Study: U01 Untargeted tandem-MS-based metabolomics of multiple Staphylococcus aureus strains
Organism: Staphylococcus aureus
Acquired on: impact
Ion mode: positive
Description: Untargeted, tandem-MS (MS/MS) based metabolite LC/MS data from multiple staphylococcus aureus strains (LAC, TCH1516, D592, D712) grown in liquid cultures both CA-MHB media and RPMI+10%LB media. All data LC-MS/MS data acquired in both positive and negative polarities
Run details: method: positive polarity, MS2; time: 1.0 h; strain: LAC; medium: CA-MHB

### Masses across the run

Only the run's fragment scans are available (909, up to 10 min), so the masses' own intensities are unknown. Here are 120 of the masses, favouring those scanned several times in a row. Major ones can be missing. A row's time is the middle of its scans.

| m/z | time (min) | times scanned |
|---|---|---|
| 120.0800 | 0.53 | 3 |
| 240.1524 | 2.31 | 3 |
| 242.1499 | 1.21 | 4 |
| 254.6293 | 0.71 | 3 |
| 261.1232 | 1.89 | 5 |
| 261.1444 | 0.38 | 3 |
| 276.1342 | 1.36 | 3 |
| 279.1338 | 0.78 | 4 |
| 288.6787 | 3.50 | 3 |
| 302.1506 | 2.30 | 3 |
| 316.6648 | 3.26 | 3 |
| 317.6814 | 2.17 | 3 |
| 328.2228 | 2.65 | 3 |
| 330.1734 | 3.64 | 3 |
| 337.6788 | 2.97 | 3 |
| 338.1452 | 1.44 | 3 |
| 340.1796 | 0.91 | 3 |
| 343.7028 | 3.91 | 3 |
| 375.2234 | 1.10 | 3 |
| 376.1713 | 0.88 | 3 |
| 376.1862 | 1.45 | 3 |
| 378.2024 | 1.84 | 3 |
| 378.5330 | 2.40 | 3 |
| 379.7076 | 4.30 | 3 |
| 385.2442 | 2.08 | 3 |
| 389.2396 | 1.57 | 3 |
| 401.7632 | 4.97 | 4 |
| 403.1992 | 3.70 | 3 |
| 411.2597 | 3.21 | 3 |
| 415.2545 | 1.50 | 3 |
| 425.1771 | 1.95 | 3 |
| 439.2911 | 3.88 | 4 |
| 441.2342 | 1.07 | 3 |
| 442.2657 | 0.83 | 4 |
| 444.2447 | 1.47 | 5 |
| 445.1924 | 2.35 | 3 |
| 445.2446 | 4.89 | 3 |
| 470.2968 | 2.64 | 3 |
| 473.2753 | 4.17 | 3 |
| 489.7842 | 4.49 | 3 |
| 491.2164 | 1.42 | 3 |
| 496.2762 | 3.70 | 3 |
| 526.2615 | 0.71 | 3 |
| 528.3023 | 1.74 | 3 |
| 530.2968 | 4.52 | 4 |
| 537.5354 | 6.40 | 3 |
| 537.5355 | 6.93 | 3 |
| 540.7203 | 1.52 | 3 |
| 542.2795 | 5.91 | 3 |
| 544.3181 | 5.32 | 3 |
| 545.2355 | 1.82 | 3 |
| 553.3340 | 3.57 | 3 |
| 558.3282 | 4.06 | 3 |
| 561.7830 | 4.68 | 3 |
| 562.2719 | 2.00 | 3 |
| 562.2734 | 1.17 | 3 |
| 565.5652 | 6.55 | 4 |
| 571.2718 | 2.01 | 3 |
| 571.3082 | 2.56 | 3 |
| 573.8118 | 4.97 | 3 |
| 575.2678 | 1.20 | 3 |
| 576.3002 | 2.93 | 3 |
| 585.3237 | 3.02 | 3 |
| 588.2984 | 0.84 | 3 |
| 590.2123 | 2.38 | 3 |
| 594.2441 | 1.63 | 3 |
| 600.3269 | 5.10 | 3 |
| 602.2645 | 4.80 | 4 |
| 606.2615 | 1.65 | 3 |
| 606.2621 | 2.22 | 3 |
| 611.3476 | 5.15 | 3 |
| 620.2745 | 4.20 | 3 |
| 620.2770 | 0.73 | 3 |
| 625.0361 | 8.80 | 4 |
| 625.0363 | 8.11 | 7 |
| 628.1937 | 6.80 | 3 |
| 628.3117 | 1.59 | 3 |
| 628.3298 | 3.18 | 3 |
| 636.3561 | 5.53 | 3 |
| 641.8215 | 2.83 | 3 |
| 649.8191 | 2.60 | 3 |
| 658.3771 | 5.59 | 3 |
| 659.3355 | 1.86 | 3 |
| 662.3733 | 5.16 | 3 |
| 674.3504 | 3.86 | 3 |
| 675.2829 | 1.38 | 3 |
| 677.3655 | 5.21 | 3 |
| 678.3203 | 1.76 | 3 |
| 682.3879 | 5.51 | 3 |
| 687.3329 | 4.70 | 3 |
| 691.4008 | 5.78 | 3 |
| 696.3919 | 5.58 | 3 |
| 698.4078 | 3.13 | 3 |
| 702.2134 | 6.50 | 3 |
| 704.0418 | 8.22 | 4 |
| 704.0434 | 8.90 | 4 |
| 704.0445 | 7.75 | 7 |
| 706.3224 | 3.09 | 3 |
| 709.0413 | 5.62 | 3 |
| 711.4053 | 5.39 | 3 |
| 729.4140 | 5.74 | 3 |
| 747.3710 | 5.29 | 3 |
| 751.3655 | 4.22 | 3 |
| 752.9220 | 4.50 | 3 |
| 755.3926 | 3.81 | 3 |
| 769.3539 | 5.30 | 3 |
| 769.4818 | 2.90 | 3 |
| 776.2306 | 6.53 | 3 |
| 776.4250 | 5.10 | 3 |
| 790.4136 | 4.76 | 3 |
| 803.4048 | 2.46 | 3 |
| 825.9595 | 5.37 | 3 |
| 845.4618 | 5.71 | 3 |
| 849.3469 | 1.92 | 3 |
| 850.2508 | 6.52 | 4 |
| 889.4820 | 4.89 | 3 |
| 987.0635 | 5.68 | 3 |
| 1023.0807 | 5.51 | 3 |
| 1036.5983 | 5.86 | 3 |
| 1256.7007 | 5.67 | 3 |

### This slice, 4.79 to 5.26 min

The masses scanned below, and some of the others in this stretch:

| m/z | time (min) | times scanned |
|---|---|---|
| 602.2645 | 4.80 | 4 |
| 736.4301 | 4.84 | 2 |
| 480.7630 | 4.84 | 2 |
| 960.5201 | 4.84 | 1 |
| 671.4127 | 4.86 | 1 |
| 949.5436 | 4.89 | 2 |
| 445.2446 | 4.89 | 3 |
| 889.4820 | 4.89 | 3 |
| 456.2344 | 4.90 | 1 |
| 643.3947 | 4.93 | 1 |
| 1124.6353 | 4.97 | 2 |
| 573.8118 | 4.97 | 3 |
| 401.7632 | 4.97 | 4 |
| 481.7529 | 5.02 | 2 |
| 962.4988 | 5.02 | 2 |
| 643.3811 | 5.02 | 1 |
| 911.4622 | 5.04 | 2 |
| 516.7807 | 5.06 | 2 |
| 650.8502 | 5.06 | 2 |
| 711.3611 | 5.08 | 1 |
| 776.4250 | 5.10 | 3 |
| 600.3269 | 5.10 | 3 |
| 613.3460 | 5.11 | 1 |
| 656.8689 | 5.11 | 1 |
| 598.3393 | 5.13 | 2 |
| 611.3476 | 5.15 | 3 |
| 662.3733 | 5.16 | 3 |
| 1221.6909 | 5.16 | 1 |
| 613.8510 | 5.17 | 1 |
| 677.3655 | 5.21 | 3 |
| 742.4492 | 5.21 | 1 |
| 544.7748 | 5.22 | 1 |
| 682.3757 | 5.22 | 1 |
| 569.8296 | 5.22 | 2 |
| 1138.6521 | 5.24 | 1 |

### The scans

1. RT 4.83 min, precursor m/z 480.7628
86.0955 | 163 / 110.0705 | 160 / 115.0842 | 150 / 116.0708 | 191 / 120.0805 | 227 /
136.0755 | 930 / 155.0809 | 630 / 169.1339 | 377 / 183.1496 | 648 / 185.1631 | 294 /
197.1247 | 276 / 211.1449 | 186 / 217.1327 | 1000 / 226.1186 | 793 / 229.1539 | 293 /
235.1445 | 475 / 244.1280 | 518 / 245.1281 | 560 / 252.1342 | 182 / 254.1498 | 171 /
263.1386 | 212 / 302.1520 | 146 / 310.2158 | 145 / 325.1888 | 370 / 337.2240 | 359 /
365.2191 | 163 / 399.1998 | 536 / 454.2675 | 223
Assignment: Low-mass fragments fit 169.1339 C9H17N2O+, 120.0805 C8H10N+, 116.0708 C5H10NO2+, 86.0955 C5H12N+. Possible markers: 120.0805 (phenylalanine immonium), 86.0955 (leucine or isoleucine immonium).

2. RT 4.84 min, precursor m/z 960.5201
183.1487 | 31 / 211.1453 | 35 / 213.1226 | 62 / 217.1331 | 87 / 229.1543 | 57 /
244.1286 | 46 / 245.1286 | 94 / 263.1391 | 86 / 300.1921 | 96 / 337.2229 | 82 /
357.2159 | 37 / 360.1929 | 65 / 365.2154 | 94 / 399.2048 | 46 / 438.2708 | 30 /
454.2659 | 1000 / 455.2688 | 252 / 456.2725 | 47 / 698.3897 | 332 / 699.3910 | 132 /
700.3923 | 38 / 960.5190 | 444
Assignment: Likely formula C49H69N9O11 ([M+H]+, ion C49H70N9O11+).
Peak formulas, by exact mass: 960.5190: C49H70N9O11+ precursor | 263.1391: C14H19N2O3+ | 229.1543: C11H21N2O3+ | 217.1331: C13H17N2O+ | 213.1226: C10H17N2O3+

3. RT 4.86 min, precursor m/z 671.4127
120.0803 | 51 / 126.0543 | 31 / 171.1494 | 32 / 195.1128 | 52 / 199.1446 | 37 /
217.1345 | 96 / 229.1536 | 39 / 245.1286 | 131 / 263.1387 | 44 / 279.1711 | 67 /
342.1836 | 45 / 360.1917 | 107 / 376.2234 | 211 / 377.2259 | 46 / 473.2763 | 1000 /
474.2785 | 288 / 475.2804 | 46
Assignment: [M+H]+ of C35H54N6O7; a weak lead is CC(C)CC(NC(=O)C(Cc1ccccc1)NC(=O)C1CCCN1C(=O)C1CCCN1C(=O)C(NC(=O)C(N)C(C)C)C(C)C)C(=O)O or something close to it. Likely class: Polypeptides.
Peak formulas, by exact mass: 473.2763: C25H37N4O5+ | 342.1836: C24H24NO+ | 263.1387: C14H19N2O3+ | 245.1286: C14H17N2O2+ | 195.1128: C10H15N2O2+ | 120.0803: C8H10N+

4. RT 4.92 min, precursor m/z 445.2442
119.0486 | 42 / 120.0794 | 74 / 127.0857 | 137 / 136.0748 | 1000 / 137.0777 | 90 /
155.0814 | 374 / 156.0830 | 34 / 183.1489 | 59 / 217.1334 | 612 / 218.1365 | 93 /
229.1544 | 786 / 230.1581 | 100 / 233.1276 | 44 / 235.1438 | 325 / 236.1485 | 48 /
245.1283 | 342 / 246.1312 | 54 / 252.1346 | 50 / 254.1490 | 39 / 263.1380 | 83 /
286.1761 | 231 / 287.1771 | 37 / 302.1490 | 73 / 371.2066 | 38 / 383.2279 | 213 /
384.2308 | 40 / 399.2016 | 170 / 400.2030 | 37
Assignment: Precursor loses C2H6O to 399.2016. Formula candidates: C23H33N4O5+ 0.11.

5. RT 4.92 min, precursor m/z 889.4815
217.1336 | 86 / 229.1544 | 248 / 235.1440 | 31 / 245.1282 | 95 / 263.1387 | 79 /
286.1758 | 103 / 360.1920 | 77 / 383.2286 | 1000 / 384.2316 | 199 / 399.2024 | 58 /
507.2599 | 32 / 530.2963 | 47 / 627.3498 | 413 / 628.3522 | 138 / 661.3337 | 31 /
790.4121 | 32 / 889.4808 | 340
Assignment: [M+H]+ of C46H64N8O10; a weak lead is CCC(C)C(NC(=O)C1CCCN1C(=O)CNC(=O)C1CCCN1C(=O)C(Cc1ccccc1)NC(=O)C1CCCN1C(=O)C(Cc1ccc(O)cc1)NC(=O)C(N)C(C)C)C(=O)O or something close to it. Likely class: Carboxylic acids and derivatives.
Possible structures for C46H64N8O10 [M+H]+ (probability): CCC(C)C(NC(=O)C1CCCN1C(=O)CNC(=O)C1CCCN1C(=O)C(Cc1ccccc1)NC(=O)C1CCCN1C(=O)C(Cc1ccc(O)cc1)NC(=O)C(N)C(C)C)C(=O)O 0.38 | something else 0.62
Peak formulas, by exact mass: 889.4808: C46H65N8O10+ precursor | 263.1387: C14H19N2O3+ | 229.1544: C11H21N2O3+ | 217.1336: C13H17N2O+

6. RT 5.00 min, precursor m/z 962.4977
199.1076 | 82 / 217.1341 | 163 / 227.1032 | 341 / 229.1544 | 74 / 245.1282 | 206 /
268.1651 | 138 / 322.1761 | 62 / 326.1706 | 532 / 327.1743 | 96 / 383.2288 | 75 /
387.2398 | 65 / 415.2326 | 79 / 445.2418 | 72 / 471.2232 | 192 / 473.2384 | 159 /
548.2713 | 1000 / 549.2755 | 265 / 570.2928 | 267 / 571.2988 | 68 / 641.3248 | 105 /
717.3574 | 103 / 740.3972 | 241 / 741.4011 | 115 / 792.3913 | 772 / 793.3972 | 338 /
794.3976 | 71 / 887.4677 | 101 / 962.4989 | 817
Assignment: Likely formula C48H67N9O12 ([M+H]+, ion C48H68N9O12+).
Possible structures for C48H67N9O12 [M+H]+ (probability): CC(NC(=O)C(N)C(C)C)C(=O)N1CCCC1C(=O)NC(Cc1ccccc1)C(=O)N1CCCC1C(=O)NC(CCC(=O)O)C(=O)NC(C(=O)NC(Cc1ccccc1)C(=O)NCC(=O)O)C(C)C (in silico) 0.14 | something else 0.86
Peak formulas, by exact mass: 962.4989: C48H68N9O12+ precursor | 887.4677: C46H63N8O10+ (C2H5NO2 lost) | 268.1651: C13H22N3O3+ | 245.1282: C14H17N2O2+ | 229.1544: C11H21N2O3+ | 217.1341: C13H17N2O+ | 199.1076: C9H15N2O3+

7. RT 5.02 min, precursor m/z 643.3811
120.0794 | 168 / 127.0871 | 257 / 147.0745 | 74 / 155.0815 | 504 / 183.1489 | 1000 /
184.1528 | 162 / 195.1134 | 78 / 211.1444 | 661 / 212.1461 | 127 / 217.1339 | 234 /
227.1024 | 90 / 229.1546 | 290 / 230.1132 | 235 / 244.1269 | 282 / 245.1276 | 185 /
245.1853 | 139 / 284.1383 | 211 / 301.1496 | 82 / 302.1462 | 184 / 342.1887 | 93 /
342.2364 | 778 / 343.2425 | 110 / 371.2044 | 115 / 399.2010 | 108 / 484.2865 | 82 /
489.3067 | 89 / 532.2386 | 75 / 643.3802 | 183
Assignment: Likely formula C33H50N6O7 ([M+H]+, ion C33H51N6O7+). Likely class: Polypeptides.
Possible structures for C33H50N6O7 [M+H]+ (probability): CCC(C)C(NC(=O)C(NC(=O)C1CCCN1C(=O)C(Cc1ccccc1)NC(=O)C1CCCN1C(=O)CN)C(C)CC)C(=O)O 0.09 | CCC(C)C(NC(=O)C1CCCN1C(=O)C(Cc1ccccc1)NC(=O)C1CCCN1C(=O)CN)C(=O)NC(CC(C)C)C(=O)O 0.03 | something else 0.88
Peak formulas, by exact mass: 643.3802: C33H51N6O7+ precursor | 399.2010: C21H27N4O4+ | 342.2364: C17H32N3O4+ | 301.1496: C12H21N4O5+ | 284.1383: C16H18N3O2+ | 245.1853: C12H25N2O3+ | 245.1276: C14H17N2O2+ | 244.1269: C10H18N3O4+ | 230.1132: C9H16N3O4+ | 229.1546: C11H21N2O3+ | 217.1339: C13H17N2O+ | 211.1444: C11H19N2O2+ | 195.1134: C10H15N2O2+ | 183.1489: C10H19N2O+ | 155.0815: C7H11N2O2+ | 127.0871: C6H11N2O+ | 120.0794: C8H10N+

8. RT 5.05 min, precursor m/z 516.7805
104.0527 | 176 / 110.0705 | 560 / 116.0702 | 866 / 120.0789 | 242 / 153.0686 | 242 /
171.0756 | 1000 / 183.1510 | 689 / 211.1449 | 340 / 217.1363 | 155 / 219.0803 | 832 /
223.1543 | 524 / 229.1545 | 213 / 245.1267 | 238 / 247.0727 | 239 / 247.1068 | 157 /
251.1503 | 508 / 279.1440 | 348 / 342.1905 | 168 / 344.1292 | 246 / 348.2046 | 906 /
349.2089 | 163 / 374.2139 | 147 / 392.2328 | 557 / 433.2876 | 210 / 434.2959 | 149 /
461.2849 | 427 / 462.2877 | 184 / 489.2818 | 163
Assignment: Low-mass fragments fit 116.0702 C5H10NO2+.

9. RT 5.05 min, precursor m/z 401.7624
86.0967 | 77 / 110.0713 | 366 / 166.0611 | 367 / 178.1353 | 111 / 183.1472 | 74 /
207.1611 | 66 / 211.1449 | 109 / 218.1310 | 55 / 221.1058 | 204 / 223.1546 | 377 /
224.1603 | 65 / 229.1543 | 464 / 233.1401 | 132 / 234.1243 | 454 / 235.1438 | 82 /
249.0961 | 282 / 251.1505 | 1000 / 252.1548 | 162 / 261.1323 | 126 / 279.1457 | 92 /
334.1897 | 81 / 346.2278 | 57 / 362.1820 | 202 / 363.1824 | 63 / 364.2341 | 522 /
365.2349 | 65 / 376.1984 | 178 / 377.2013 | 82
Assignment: Low-mass fragments fit 86.0967 C5H12N+.

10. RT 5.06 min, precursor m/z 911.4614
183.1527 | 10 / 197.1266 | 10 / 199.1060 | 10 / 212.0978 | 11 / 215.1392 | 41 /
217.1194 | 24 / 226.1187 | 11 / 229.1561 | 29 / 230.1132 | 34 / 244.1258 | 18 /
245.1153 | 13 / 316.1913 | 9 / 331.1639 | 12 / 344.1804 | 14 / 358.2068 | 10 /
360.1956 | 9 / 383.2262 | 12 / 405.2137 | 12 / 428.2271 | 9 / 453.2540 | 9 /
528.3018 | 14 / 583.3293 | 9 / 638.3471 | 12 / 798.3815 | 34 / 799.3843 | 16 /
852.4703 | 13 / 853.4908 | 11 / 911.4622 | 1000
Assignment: Likely formula C46H64N8O10 ([M+Na]+, ion C46H64N8NaO10+). Likely class: Carboxylic acids and derivatives. This ion alone may not settle the call.

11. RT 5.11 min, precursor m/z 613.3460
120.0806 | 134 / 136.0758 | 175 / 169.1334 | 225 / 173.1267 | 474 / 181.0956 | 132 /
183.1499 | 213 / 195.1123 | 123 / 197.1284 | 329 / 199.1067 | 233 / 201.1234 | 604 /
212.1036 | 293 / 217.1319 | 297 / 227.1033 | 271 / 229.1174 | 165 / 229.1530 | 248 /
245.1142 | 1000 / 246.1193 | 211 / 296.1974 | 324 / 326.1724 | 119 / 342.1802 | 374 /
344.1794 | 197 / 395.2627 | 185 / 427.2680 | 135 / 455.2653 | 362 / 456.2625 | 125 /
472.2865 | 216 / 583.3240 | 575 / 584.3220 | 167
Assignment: Best ion formula, uncertain: C29H49N4O10+.
Peak formulas, by exact mass: 427.2680: C23H39O7+ | 344.1794: C15H26N3O6+ | 326.1724: C20H24NO3+ | 229.1530: C11H21N2O3+ | 229.1174: C10H17N2O4+ | 227.1033: C10H15N2O4+ | 217.1319: C13H17N2O+ | 201.1234: C9H17N2O3+ | 199.1067: C9H15N2O3+ | 197.1284: C10H17N2O2+ | 195.1123: C10H15N2O2+ | 183.1499: C10H19N2O+ | 181.0956: C9H13N2O2+ | 173.1267: C8H17N2O2+ | 169.1334: C9H17N2O+ | 136.0758: C8H10NO+ | 120.0806: C8H10N+

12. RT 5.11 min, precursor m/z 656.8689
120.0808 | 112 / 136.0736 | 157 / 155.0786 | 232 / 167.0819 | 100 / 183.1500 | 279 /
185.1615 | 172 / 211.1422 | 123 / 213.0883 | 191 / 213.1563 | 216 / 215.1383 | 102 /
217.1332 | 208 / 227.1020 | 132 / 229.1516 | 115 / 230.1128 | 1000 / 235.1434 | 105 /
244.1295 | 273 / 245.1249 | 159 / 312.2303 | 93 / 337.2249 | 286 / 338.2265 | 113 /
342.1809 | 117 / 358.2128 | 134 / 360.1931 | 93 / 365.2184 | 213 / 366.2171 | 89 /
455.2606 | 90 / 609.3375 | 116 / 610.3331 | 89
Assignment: Low-mass fragments fit 120.0808 C8H10N+.

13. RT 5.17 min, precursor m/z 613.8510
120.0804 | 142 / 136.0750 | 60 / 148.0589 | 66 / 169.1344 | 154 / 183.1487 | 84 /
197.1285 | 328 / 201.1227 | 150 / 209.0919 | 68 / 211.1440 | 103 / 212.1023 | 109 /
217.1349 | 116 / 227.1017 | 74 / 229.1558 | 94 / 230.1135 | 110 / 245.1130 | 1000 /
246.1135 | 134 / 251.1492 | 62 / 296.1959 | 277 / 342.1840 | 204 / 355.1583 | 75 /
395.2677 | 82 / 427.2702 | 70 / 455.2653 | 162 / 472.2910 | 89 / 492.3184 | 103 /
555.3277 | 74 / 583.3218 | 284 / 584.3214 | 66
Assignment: Low-mass fragments fit 120.0804 C8H10N+.

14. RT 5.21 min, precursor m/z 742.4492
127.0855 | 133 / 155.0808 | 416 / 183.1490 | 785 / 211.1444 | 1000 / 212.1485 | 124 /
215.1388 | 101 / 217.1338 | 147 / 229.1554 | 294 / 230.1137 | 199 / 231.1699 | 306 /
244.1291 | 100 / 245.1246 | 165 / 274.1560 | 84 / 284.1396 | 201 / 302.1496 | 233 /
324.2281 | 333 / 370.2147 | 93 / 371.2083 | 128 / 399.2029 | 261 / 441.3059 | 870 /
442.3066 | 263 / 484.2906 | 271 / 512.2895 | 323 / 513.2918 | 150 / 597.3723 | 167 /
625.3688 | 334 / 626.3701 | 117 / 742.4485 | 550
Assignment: [M+H]+ of C38H59N7O8; a weak lead is CCC(C)C(NC(=O)C(NC(=O)C1CCCN1C(=O)C(Cc1ccccc1)NC(=O)C1CCCN1C(=O)CN)C(C)CC)C(=O)NC(C(=O)O)C(C)C or something close to it. Likely class: Polypeptides.
Possible structures for C38H59N7O8 [M+H]+ (probability): CCC(C)C(NC(=O)C(NC(=O)C1CCCN1C(=O)C(Cc1ccccc1)NC(=O)C1CCCN1C(=O)CN)C(C)CC)C(=O)NC(C(=O)O)C(C)C 0.42 | CCC(C)C(NC(=O)C1CCCN1C(=O)C(Cc1ccccc1)NC(=O)C1CCCN1C(=O)CN)C(=O)NC(CC(C)C)C(=O)NC(C(=O)O)C(C)C 0.12 | something else 0.46
Peak formulas, by exact mass: 742.4485: C38H60N7O8+ precursor | 302.1496: C16H20N3O3+ | 231.1699: C11H23N2O3+ | 229.1554: C11H21N2O3+ | 217.1338: C13H17N2O+ | 215.1388: C10H19N2O3+ | 211.1444: C11H19N2O2+ | 183.1490: C10H19N2O+ | 155.0808: C7H11N2O2+ | 127.0855: C6H11N2O+

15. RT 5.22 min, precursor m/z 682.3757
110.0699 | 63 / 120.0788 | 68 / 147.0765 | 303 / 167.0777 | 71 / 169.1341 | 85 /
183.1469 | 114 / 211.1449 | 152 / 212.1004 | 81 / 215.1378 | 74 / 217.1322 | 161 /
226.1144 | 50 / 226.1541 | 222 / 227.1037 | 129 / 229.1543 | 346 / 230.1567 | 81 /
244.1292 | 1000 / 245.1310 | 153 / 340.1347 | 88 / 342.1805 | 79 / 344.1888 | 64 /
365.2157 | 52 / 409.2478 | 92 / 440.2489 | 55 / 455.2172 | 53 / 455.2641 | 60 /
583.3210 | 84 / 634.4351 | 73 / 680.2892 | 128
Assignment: Best ion formula, uncertain: C31H52N7O10+.
Peak formulas, by exact mass: 229.1543: C11H21N2O3+ | 226.1541: C11H20N3O2+ | 226.1144: C5H16N5O5+ | 217.1322: C13H17N2O+ | 215.1378: C10H19N2O3+ | 169.1341: C9H17N2O+ | 147.0765: C5H11N2O3+ | 120.0788: C8H10N+ | 110.0699: C5H8N3+

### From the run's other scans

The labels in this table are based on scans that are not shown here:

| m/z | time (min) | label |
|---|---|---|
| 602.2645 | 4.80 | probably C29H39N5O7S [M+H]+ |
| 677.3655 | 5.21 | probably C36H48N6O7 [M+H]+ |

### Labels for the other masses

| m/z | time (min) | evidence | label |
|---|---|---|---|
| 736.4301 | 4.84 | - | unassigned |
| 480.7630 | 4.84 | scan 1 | unassigned |
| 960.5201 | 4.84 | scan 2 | probably C49H69N9O11 [M+H]+ |
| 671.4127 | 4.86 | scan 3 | tentatively CC(C)CC(NC(=O)C(Cc1ccccc1)NC(=O)C1CCCN1C(=O)C1CCCN1C(=O)C(NC(=O)C(N)C(C)C)C(C)C)C(=O)O or an isomer, C35H54N6O7 [M+H]+ |
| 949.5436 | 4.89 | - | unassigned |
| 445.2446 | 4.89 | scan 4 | unassigned |
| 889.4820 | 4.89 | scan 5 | tentatively CCC(C)C(NC(=O)C1CCCN1C(=O)CNC(=O)C1CCCN1C(=O)C(Cc1ccccc1)NC(=O)C1CCCN1C(=O)C(Cc1ccc(O)cc1)NC(=O)C(N)C(C)C)C(=O)O or an isomer, C46H64N8O10 [M+H]+ |
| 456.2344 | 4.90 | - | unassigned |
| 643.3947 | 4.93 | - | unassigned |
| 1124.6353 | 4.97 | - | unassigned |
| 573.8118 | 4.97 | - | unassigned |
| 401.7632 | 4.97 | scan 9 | unassigned |
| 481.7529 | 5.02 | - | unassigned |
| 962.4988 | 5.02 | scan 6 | probably C48H67N9O12 [M+H]+ |
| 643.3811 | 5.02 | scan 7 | probably C33H50N6O7 [M+H]+ |
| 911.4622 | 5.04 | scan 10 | probably C46H64N8O10 [M+Na]+ |
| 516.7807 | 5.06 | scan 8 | unassigned |
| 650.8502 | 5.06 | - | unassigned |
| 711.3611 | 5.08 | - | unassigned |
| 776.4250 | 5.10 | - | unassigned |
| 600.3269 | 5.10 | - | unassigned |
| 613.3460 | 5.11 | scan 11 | tentatively C29H49N4O10+ |
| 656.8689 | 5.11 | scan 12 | unassigned |
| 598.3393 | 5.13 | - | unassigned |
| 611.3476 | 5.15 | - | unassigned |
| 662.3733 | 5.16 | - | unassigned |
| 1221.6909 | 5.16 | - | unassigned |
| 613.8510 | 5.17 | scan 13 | unassigned |
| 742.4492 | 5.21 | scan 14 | tentatively CCC(C)C(NC(=O)C(NC(=O)C1CCCN1C(=O)C(Cc1ccccc1)NC(=O)C1CCCN1C(=O)CN)C(C)CC)C(=O)NC(C(=O)O)C(C)C or an isomer, C38H59N7O8 [M+H]+ |
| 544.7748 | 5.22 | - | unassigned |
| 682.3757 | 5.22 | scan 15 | tentatively C31H52N7O10+ |
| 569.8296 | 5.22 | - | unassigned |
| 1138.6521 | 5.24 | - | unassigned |